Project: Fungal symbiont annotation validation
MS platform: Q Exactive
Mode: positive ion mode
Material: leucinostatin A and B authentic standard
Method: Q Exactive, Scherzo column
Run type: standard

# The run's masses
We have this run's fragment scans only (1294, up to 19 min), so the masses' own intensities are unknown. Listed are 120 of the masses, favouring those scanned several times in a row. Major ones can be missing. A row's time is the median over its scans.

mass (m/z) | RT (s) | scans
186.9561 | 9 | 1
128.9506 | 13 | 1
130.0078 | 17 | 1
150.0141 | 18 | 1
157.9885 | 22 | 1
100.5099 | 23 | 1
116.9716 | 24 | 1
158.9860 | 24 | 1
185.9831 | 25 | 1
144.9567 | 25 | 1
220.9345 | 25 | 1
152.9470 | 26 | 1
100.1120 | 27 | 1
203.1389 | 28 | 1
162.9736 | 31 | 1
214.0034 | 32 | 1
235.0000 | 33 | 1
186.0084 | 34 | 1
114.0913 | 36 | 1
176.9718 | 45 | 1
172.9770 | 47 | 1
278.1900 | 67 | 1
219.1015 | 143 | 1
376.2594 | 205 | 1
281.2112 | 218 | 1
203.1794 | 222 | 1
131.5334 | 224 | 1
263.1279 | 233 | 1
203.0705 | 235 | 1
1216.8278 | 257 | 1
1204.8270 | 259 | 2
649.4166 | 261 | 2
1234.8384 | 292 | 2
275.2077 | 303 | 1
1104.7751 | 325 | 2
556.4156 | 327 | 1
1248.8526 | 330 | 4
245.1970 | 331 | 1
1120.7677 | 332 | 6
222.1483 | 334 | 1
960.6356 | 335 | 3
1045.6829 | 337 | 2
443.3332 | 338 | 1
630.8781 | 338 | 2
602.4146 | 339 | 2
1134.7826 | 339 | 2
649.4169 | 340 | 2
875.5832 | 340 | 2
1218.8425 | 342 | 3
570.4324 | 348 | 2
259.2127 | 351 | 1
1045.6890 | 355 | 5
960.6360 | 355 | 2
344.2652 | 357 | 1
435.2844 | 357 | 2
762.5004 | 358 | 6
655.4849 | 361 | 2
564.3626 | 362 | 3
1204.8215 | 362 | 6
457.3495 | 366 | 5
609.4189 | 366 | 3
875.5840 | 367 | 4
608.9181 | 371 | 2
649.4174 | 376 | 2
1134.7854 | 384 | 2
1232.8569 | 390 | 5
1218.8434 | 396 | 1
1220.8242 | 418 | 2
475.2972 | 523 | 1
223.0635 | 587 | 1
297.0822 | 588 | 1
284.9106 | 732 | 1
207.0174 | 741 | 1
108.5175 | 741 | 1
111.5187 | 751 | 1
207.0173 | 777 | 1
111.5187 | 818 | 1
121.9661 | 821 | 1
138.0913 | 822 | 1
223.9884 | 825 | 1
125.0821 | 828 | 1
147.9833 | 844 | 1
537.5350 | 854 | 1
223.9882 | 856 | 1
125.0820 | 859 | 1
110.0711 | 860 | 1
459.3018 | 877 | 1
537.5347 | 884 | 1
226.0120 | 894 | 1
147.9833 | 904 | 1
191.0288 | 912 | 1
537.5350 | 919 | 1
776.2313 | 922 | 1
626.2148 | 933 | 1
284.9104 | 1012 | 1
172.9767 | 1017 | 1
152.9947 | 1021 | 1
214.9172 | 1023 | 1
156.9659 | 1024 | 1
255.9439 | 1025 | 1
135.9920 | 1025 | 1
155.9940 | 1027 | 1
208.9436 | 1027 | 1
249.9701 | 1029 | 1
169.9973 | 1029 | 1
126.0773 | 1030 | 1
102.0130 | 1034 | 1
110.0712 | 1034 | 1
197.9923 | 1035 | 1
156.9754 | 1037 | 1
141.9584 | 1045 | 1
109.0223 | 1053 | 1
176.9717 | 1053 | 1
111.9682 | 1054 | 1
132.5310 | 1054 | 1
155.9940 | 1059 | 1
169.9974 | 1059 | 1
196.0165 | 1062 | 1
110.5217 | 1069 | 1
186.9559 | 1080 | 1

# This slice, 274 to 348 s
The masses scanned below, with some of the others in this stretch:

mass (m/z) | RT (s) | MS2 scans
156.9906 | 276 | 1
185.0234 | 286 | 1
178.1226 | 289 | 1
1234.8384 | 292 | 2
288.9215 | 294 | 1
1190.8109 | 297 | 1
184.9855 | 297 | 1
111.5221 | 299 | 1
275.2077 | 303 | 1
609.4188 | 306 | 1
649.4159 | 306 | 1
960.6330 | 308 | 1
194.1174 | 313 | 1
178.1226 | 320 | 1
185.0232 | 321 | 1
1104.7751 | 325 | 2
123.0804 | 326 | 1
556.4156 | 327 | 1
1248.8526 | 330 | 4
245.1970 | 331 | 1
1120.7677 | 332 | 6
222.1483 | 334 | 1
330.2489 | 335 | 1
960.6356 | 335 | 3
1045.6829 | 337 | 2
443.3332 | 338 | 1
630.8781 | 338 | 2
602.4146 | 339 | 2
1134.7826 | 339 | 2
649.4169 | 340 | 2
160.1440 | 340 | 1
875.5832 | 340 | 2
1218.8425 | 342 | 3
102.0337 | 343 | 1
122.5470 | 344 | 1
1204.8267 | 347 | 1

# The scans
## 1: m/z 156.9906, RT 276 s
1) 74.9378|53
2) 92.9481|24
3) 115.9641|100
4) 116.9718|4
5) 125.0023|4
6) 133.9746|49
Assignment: Likely inorganic or metal-containing ion.

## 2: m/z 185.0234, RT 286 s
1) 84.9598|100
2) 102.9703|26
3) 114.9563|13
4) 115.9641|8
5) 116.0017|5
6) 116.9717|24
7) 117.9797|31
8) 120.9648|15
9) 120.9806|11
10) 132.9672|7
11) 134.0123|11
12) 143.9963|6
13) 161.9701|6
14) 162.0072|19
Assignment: Likely inorganic or metal-containing ion.

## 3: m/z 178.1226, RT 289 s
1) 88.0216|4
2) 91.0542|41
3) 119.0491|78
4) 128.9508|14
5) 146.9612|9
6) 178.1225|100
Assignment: Composition C11H16NO+; not identified further.
Peak formulas, by exact mass:
  178.1225 C11H16NO+ (precursor)
  119.0491 C8H7O+
  91.0542 C7H7+

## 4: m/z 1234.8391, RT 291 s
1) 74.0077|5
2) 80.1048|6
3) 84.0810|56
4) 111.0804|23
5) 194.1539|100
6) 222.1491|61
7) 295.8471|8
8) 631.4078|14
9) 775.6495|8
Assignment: C62H112N11O14+; most likely C62H111N11O14 as [M+H]+. No structure assigned. Likely class: Peptidomimetics.
Peak formulas, by exact mass:
  222.1491 C13H20NO2+
  194.1539 C12H20NO+
  111.0804 C7H11O+
  84.0810 C5H10N+

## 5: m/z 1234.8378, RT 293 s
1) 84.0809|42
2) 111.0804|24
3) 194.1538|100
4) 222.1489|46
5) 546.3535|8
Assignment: Composition C62H112N11O14+; not identified further.
Peak formulas, by exact mass:
  222.1489 C13H20NO2+
  194.1538 C12H20NO+
  111.0804 C7H11O+
  84.0809 C5H10N+

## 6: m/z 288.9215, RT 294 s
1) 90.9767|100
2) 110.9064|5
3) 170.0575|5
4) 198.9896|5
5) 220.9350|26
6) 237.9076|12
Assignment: Likely inorganic or metal-containing ion.

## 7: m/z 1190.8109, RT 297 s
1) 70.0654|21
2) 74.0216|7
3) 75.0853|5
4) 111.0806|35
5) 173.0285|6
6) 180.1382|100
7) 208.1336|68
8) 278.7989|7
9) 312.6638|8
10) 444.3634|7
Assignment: [M+H]+ of C60H107N11O13: CCC(=O)CC(O)CC(C)CC(NC(=O)C1CC(C)CN1C(=O)C=CC(C)CC)C(=O)NC(C(=O)NC(C)(C)C(=O)NC(CC(C)C)C(=O)NC(CC(C)C)C(=O)NC(C)(C)C(=O)NC(C)(C)C(=O)NCCC(=O)NC(C)CN)C(O)C(C)C, or an isomer much like it. Likely class: Peptidomimetics.
Peak formulas, by exact mass:
  444.3634 C32H46N+
  208.1336 C12H18NO2+
  180.1382 C11H18NO+
  111.0806 C7H11O+
  70.0654 C4H8N+
Possible structures for C60H107N11O13 [M+H]+ (probability):
  40% CCC(=O)CC(O)CC(C)CC(NC(=O)C1CC(C)CN1C(=O)C=CC(C)CC)C(=O)NC(C(=O)NC(C)(C)C(=O)NC(CC(C)C)C(=O)NC(CC(C)C)C(=O)NC(C)(C)C(=O)NC(C)(C)C(=O)NCCC(=O)NC(C)CN)C(O)C(C)C
  20% CCC(=O)CC(O)CC(C)CC(NC(=O)C1CCCN1C(=O)C=CC(C)CC)C(=O)NC(C(=O)NC(C)(C)C(=O)NC(CC(C)C)C(=O)NC(CC(C)C)C(=O)NC(C)(C)C(=O)NC(C)(C)C(=O)NCCC(=O)NC(C)CNC)C(O)C(C)C
  40% other

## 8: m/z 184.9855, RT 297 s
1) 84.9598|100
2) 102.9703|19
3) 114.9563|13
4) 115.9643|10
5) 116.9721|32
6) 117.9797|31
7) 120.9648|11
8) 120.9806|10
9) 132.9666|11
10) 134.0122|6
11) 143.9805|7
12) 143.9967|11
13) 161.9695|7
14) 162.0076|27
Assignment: Likely inorganic or metal-containing ion.

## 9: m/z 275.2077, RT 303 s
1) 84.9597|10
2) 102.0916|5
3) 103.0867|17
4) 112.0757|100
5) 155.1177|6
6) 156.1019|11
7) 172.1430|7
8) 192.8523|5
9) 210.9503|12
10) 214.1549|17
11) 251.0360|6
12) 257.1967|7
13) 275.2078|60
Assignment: Tentative formulas, best first: C12H27N4O3+ 0.86. If right, neutral C12H26N4O3, [M+H]+. If C12H27N4O3+: assigned ions: 257.1967 C12H25N4O2+, 214.1549 C10H20N3O2+, 156.1019 C8H14NO2+, 155.1177 C8H15N2O+, 112.0757 C6H10NO+, 103.0867 C4H11N2O+, 102.0916 C5H12NO+.

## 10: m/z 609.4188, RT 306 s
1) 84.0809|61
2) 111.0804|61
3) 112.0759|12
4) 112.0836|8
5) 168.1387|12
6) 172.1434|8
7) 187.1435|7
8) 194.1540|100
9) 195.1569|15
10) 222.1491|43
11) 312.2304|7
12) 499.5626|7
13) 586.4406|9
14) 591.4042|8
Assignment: Not annotated.

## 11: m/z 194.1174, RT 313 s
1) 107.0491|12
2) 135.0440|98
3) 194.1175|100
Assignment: Composition C11H16NO2+; not identified further.
Peak formulas, by exact mass:
  194.1175 C11H16NO2+ (precursor)
  135.0440 C8H7O2+
  107.0491 C7H7O+

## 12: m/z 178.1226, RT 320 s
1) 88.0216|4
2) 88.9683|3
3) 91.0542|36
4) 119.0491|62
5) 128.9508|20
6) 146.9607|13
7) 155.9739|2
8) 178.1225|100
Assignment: Composition C11H16NO+; not identified further.
Peak formulas, by exact mass:
  178.1225 C11H16NO+ (precursor)
  119.0491 C8H7O+
  91.0542 C7H7+

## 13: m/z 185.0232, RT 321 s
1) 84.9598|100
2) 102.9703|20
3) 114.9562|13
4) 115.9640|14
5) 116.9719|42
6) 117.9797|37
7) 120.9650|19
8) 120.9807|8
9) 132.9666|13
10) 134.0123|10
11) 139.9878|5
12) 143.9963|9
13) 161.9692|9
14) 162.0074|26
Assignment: Likely inorganic or metal-containing ion.

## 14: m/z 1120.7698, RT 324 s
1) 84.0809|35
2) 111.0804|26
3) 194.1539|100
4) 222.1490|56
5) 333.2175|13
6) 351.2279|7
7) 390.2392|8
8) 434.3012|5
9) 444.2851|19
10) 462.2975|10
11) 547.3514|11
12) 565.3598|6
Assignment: Composition C56H102N11O12+; not identified further.
Peak formulas, by exact mass:
  444.2851 C25H38N3O4+
  351.2279 C19H31N2O4+
  333.2175 C19H29N2O3+
  222.1490 C13H20NO2+
  194.1539 C12H20NO+
  111.0804 C7H11O+
  84.0809 C5H10N+

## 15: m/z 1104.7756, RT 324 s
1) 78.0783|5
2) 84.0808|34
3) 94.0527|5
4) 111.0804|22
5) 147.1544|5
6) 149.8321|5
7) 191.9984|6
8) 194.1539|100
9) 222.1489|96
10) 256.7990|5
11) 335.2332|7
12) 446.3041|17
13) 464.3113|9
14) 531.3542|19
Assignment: Composition C56H102N11O11+; not identified further.
Peak formulas, by exact mass:
  464.3113 C25H42N3O5+
  335.2332 C19H31N2O3+
  222.1489 C13H20NO2+
  194.1539 C12H20NO+
  111.0804 C7H11O+
  84.0808 C5H10N+

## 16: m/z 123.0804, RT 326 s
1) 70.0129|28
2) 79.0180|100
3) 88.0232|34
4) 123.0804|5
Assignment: C8H11O+; most likely C8H10O as [M+H]+. No structure assigned.
Peak formulas, by exact mass:
  123.0804 C8H11O+ (precursor)
  79.0180 C5H3O+
Possible structures for C8H10O [M+H]+ (probability):
  26% 4-Methylbenzyl alcohol, Cc1ccc(CO)cc1
  74% other

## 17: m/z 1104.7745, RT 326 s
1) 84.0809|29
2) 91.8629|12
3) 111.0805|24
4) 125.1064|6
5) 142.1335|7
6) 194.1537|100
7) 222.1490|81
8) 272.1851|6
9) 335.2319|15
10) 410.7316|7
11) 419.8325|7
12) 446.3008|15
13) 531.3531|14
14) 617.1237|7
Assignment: C56H102N11O11+; most likely C56H101N11O11 as [M+H]+. No structure assigned.
Peak formulas, by exact mass:
  446.3008 C25H40N3O4+
  272.1851 C14H26NO4+
  222.1490 C13H20NO2+
  194.1537 C12H20NO+
  142.1335 C7H16N3+
  125.1064 C7H13N2+
  111.0805 C7H11O+
  84.0809 C5H10N+
Possible structures for C56H101N11O11 [M+H]+ (probability):
  26% CCC(C)C=CC(=O)N1CC(C)CC1C(=O)NC(CC(C)C)C(=O)NC(C(=O)NC(C)(C)C(=O)NC(CC(C)C)C(=O)NC(CC(C)C)C(=O)NC(C)(C)C(=O)NC(C)(C)C(=O)NCCC(=O)NC(C)CNC)C(O)C(C)C
  74% other

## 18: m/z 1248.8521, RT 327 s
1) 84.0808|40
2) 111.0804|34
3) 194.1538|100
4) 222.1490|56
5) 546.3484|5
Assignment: Composition C63H114N11O14+; not identified further.
Peak formulas, by exact mass:
  222.1490 C13H20NO2+
  194.1538 C12H20NO+
  111.0804 C7H11O+
  84.0808 C5H10N+

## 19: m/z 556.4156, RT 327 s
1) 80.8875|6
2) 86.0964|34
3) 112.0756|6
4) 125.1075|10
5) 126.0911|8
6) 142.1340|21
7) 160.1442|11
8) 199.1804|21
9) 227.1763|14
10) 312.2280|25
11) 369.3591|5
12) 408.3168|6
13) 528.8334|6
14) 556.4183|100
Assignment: No confident match or formula.

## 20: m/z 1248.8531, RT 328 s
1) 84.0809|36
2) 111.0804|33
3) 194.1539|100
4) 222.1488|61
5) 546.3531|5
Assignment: Composition C63H114N11O14+; not identified further. Likely class: Peptidomimetics.
Peak formulas, by exact mass:
  222.1488 C13H20NO2+
  194.1539 C12H20NO+
  111.0804 C7H11O+
  84.0809 C5H10N+

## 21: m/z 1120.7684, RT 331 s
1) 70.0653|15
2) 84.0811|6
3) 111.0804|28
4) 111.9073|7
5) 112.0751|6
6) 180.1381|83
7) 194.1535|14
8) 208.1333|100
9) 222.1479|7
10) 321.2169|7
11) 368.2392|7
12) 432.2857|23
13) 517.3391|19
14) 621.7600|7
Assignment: Level 3: related to the [M+H]+ ion of Leucinostatin D N9-Oxide observed in leucino A/B standard dereplicator annotation, CCC(C)C=CC(=O)N1CC(C)CC1C(=O)NC(CC(C)C)C(=O)NC(C(=O)NC(C)(C)C(=O)NC(CC(C)C)C(=O)NC(CC(C)C)C(=O)NC(C)(C)C(=O)NC(C)(C)C(=O)NCCC(=O)NC(C)C[N+](C)(C)[O-])C(O)C(C)C, with -CH2 (-14.0157 Da). So [M+H]+ of C56H101N11O12. Reads as one CH2 fewer (demethylated form or lower homolog). The scaffold is a hypothesis.
Peak formulas, by exact mass:
  321.2169 C18H29N2O3+
  222.1479 C13H20NO2+
  208.1333 C12H18NO2+
  194.1535 C12H20NO+
  180.1381 C11H18NO+
  112.0751 C6H10NO+
  111.0804 C7H11O+
  84.0811 C5H10N+
  70.0653 C4H8N+

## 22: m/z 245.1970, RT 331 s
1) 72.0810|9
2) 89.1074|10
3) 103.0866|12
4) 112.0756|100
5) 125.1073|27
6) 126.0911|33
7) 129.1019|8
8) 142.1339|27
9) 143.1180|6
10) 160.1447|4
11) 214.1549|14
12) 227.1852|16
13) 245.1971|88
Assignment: Ion C11H25N4O2+; neutral C11H24N4O2, RDBE 2; structure open.
Peak formulas, by exact mass:
  245.1971 C11H25N4O2+ (precursor)
  214.1549 C10H20N3O2+
  160.1447 C7H18N3O+
  143.1180 C7H15N2O+
  142.1339 C7H16N3+
  129.1019 C6H13N2O+
  126.0911 C7H12NO+
  125.1073 C7H13N2+
  112.0756 C6H10NO+
  103.0866 C4H11N2O+
  89.1074 C4H13N2+
  72.0810 C4H10N+

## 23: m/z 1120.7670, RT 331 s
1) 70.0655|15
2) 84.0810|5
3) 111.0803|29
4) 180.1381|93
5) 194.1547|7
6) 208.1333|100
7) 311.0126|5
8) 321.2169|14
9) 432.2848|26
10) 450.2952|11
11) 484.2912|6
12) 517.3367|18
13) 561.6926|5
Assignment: Composition C56H102N11O12+; not identified further. Likely class: Peptidomimetics.
Peak formulas, by exact mass:
  450.2952 C24H40N3O5+
  432.2848 C24H38N3O4+
  321.2169 C18H29N2O3+
  208.1333 C12H18NO2+
  194.1547 C12H20NO+
  180.1381 C11H18NO+
  111.0803 C7H11O+
  84.0810 C5H10N+
  70.0655 C4H8N+

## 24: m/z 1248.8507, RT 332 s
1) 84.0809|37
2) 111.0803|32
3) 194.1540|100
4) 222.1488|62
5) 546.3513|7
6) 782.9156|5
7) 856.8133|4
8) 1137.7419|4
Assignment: C63H114N11O14+; most likely C63H113N11O14 as [M+H]+. No structure assigned.
Peak formulas, by exact mass:
  222.1488 C13H20NO2+
  194.1540 C12H20NO+
  111.0803 C7H11O+
  84.0809 C5H10N+
Possible structures for C63H113N11O14 [M+H]+ (probability):
  14% CCC(=O)CC(O)CC(C)CC(NC(=O)C1CC(C)CN1C(=O)C=CC(C)CC)C(=O)NC(C(=O)NC(C)(C)C(=O)NC(CC(C)C)C(=O)NC(CC(C)C)C(=O)NC(C)(C)C(=O)NC(C)(C)C(=O)NCCC(=O)NC(C)CN(C)CCO)C(O)C(C)C (in silico)
  4% CCC(=O)CC(O)CC(C)CC(NC(=O)C1CC(C)CN1C(=O)C=CC(C)CC)C(=O)NC(C(=O)NC(C)(C)C(=O)NC(CC(C)C)C(=O)NC(CC(C)C)C(=O)NC(C)(C)C(=O)NC(C)(C)C(=O)NCCC(=O)NC(C)C[N+](C)([O-])CC)C(O)C(C)C (in silico)
  82% other

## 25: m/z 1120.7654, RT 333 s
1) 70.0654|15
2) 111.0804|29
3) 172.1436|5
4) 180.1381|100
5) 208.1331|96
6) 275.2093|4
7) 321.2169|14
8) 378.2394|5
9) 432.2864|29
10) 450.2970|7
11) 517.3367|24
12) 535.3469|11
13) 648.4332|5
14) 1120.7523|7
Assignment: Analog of Leucinostatin D N9-Oxide observed in leucino A/B standard dereplicator annotation (CCC(C)C=CC(=O)N1CC(C)CC1C(=O)NC(CC(C)C)C(=O)NC(C(=O)NC(C)(C)C(=O)NC(CC(C)C)C(=O)NC(CC(C)C)C(=O)NC(C)(C)C(=O)NC(C)(C)C(=O)NCCC(=O)NC(C)C[N+](C)(C)[O-])C(O)C(C)C); mass difference -14.0157, -CH2. So [M+H]+ of C56H101N11O12. Probably one CH2 fewer (demethylated form or lower homolog); the site is not known.
Peak formulas, by exact mass:
  321.2169 C18H29N2O3+
  208.1331 C12H18NO2+
  180.1381 C11H18NO+
  172.1436 C8H18N3O+
  111.0804 C7H11O+
  70.0654 C4H8N+

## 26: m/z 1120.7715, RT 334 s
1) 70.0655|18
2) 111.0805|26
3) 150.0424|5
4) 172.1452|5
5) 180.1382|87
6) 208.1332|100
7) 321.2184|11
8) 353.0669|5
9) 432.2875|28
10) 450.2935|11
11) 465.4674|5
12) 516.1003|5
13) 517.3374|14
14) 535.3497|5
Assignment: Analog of Leucinostatin D N9-Oxide observed in leucino A/B standard dereplicator annotation (CCC(C)C=CC(=O)N1CC(C)CC1C(=O)NC(CC(C)C)C(=O)NC(C(=O)NC(C)(C)C(=O)NC(CC(C)C)C(=O)NC(CC(C)C)C(=O)NC(C)(C)C(=O)NC(C)(C)C(=O)NCCC(=O)NC(C)C[N+](C)(C)[O-])C(O)C(C)C); mass difference -14.0157, -CH2. That gives C56H101N11O12 ([M+H]+). Most simply one CH2 fewer (demethylated form or lower homolog), position undetermined. The formula is firmer than the structure.
Peak formulas, by exact mass:
  208.1332 C12H18NO2+
  180.1382 C11H18NO+
  172.1452 C8H18N3O+
  111.0805 C7H11O+
  70.0655 C4H8N+

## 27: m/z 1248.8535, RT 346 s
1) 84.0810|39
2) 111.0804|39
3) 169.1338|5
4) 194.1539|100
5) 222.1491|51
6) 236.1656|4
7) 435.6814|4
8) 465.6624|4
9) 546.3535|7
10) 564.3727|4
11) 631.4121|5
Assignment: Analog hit: Leucinostatin B | CCC(=O)CC(O)CC(C)CC(NC(=O)C1CC(C)CN1C(=O)C=CC(C)CC)C(=O)NC(C(=O)NC(C)(C)C(=O)NC(CC(C)C)C(=O)NC(CC(C)C)C(=O)NC(C)(C)C(=O)NC(C)(C)C(=O)NCCC(=O)NC(C)CNC)C(O)C(C)C | [M+H]+ | delta +44.0262 | +C2H4O. Likely C63H113N11O14, observed as [M+H]+.
Peak formulas, by exact mass:
  222.1491 C13H20NO2+
  194.1539 C12H20NO+
  169.1338 C9H17N2O+
  111.0804 C7H11O+
  84.0810 C5H10N+

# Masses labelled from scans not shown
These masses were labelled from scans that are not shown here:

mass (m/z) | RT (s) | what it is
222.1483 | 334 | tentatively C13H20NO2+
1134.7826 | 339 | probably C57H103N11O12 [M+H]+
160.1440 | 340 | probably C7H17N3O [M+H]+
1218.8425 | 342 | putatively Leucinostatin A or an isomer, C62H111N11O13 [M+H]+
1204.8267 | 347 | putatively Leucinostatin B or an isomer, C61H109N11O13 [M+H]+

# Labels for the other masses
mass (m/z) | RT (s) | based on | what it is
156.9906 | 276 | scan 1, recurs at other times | probably an inorganic or metal-containing ion (perhaps background, or a peak's tail)
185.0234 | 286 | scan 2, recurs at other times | probably an inorganic or metal-containing ion (perhaps background, or a peak's tail)
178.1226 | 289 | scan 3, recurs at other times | C11H16NO+ (perhaps background, or a peak's tail)
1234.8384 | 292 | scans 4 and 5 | probably C62H111N11O14 [M+H]+
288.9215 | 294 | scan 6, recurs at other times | probably an inorganic or metal-containing ion (perhaps background, or a peak's tail)
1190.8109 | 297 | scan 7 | CCC(=O)CC(O)CC(C)CC(NC(=O)C1CC(C)CN1C(=O)C=CC(C)CC)C(=O)NC(C(=O)NC(C)(C)C(=O)NC(CC(C)C)C(=O)NC(CC(C)C)C(=O)NC(C)(C)C(=O)NC(C)(C)C(=O)NCCC(=O)NC(C)CN)C(O)C(C)C or an isomer, C60H107N11O13 [M+H]+
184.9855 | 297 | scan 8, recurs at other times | probably an inorganic or metal-containing ion (perhaps background, or a peak's tail)
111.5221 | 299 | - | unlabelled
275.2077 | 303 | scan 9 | unlabelled
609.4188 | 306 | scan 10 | unlabelled
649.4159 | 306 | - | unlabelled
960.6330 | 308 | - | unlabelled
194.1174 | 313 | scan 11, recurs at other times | C11H16NO2+ (perhaps background, or a peak's tail)
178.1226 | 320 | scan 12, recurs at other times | C11H16NO+ (perhaps background, or a peak's tail)
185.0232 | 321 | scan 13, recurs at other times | probably an inorganic or metal-containing ion (perhaps background, or a peak's tail)
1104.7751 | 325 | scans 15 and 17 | probably C56H101N11O11 [M+H]+
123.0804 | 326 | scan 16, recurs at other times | probably C8H10O [M+H]+ (perhaps background, or a peak's tail)
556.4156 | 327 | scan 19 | unlabelled
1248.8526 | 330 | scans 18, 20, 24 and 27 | probably C63H113N11O14 [M+H]+
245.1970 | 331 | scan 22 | C11H25N4O2+
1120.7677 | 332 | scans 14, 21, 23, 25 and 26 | probably C56H101N11O12 [M+H]+
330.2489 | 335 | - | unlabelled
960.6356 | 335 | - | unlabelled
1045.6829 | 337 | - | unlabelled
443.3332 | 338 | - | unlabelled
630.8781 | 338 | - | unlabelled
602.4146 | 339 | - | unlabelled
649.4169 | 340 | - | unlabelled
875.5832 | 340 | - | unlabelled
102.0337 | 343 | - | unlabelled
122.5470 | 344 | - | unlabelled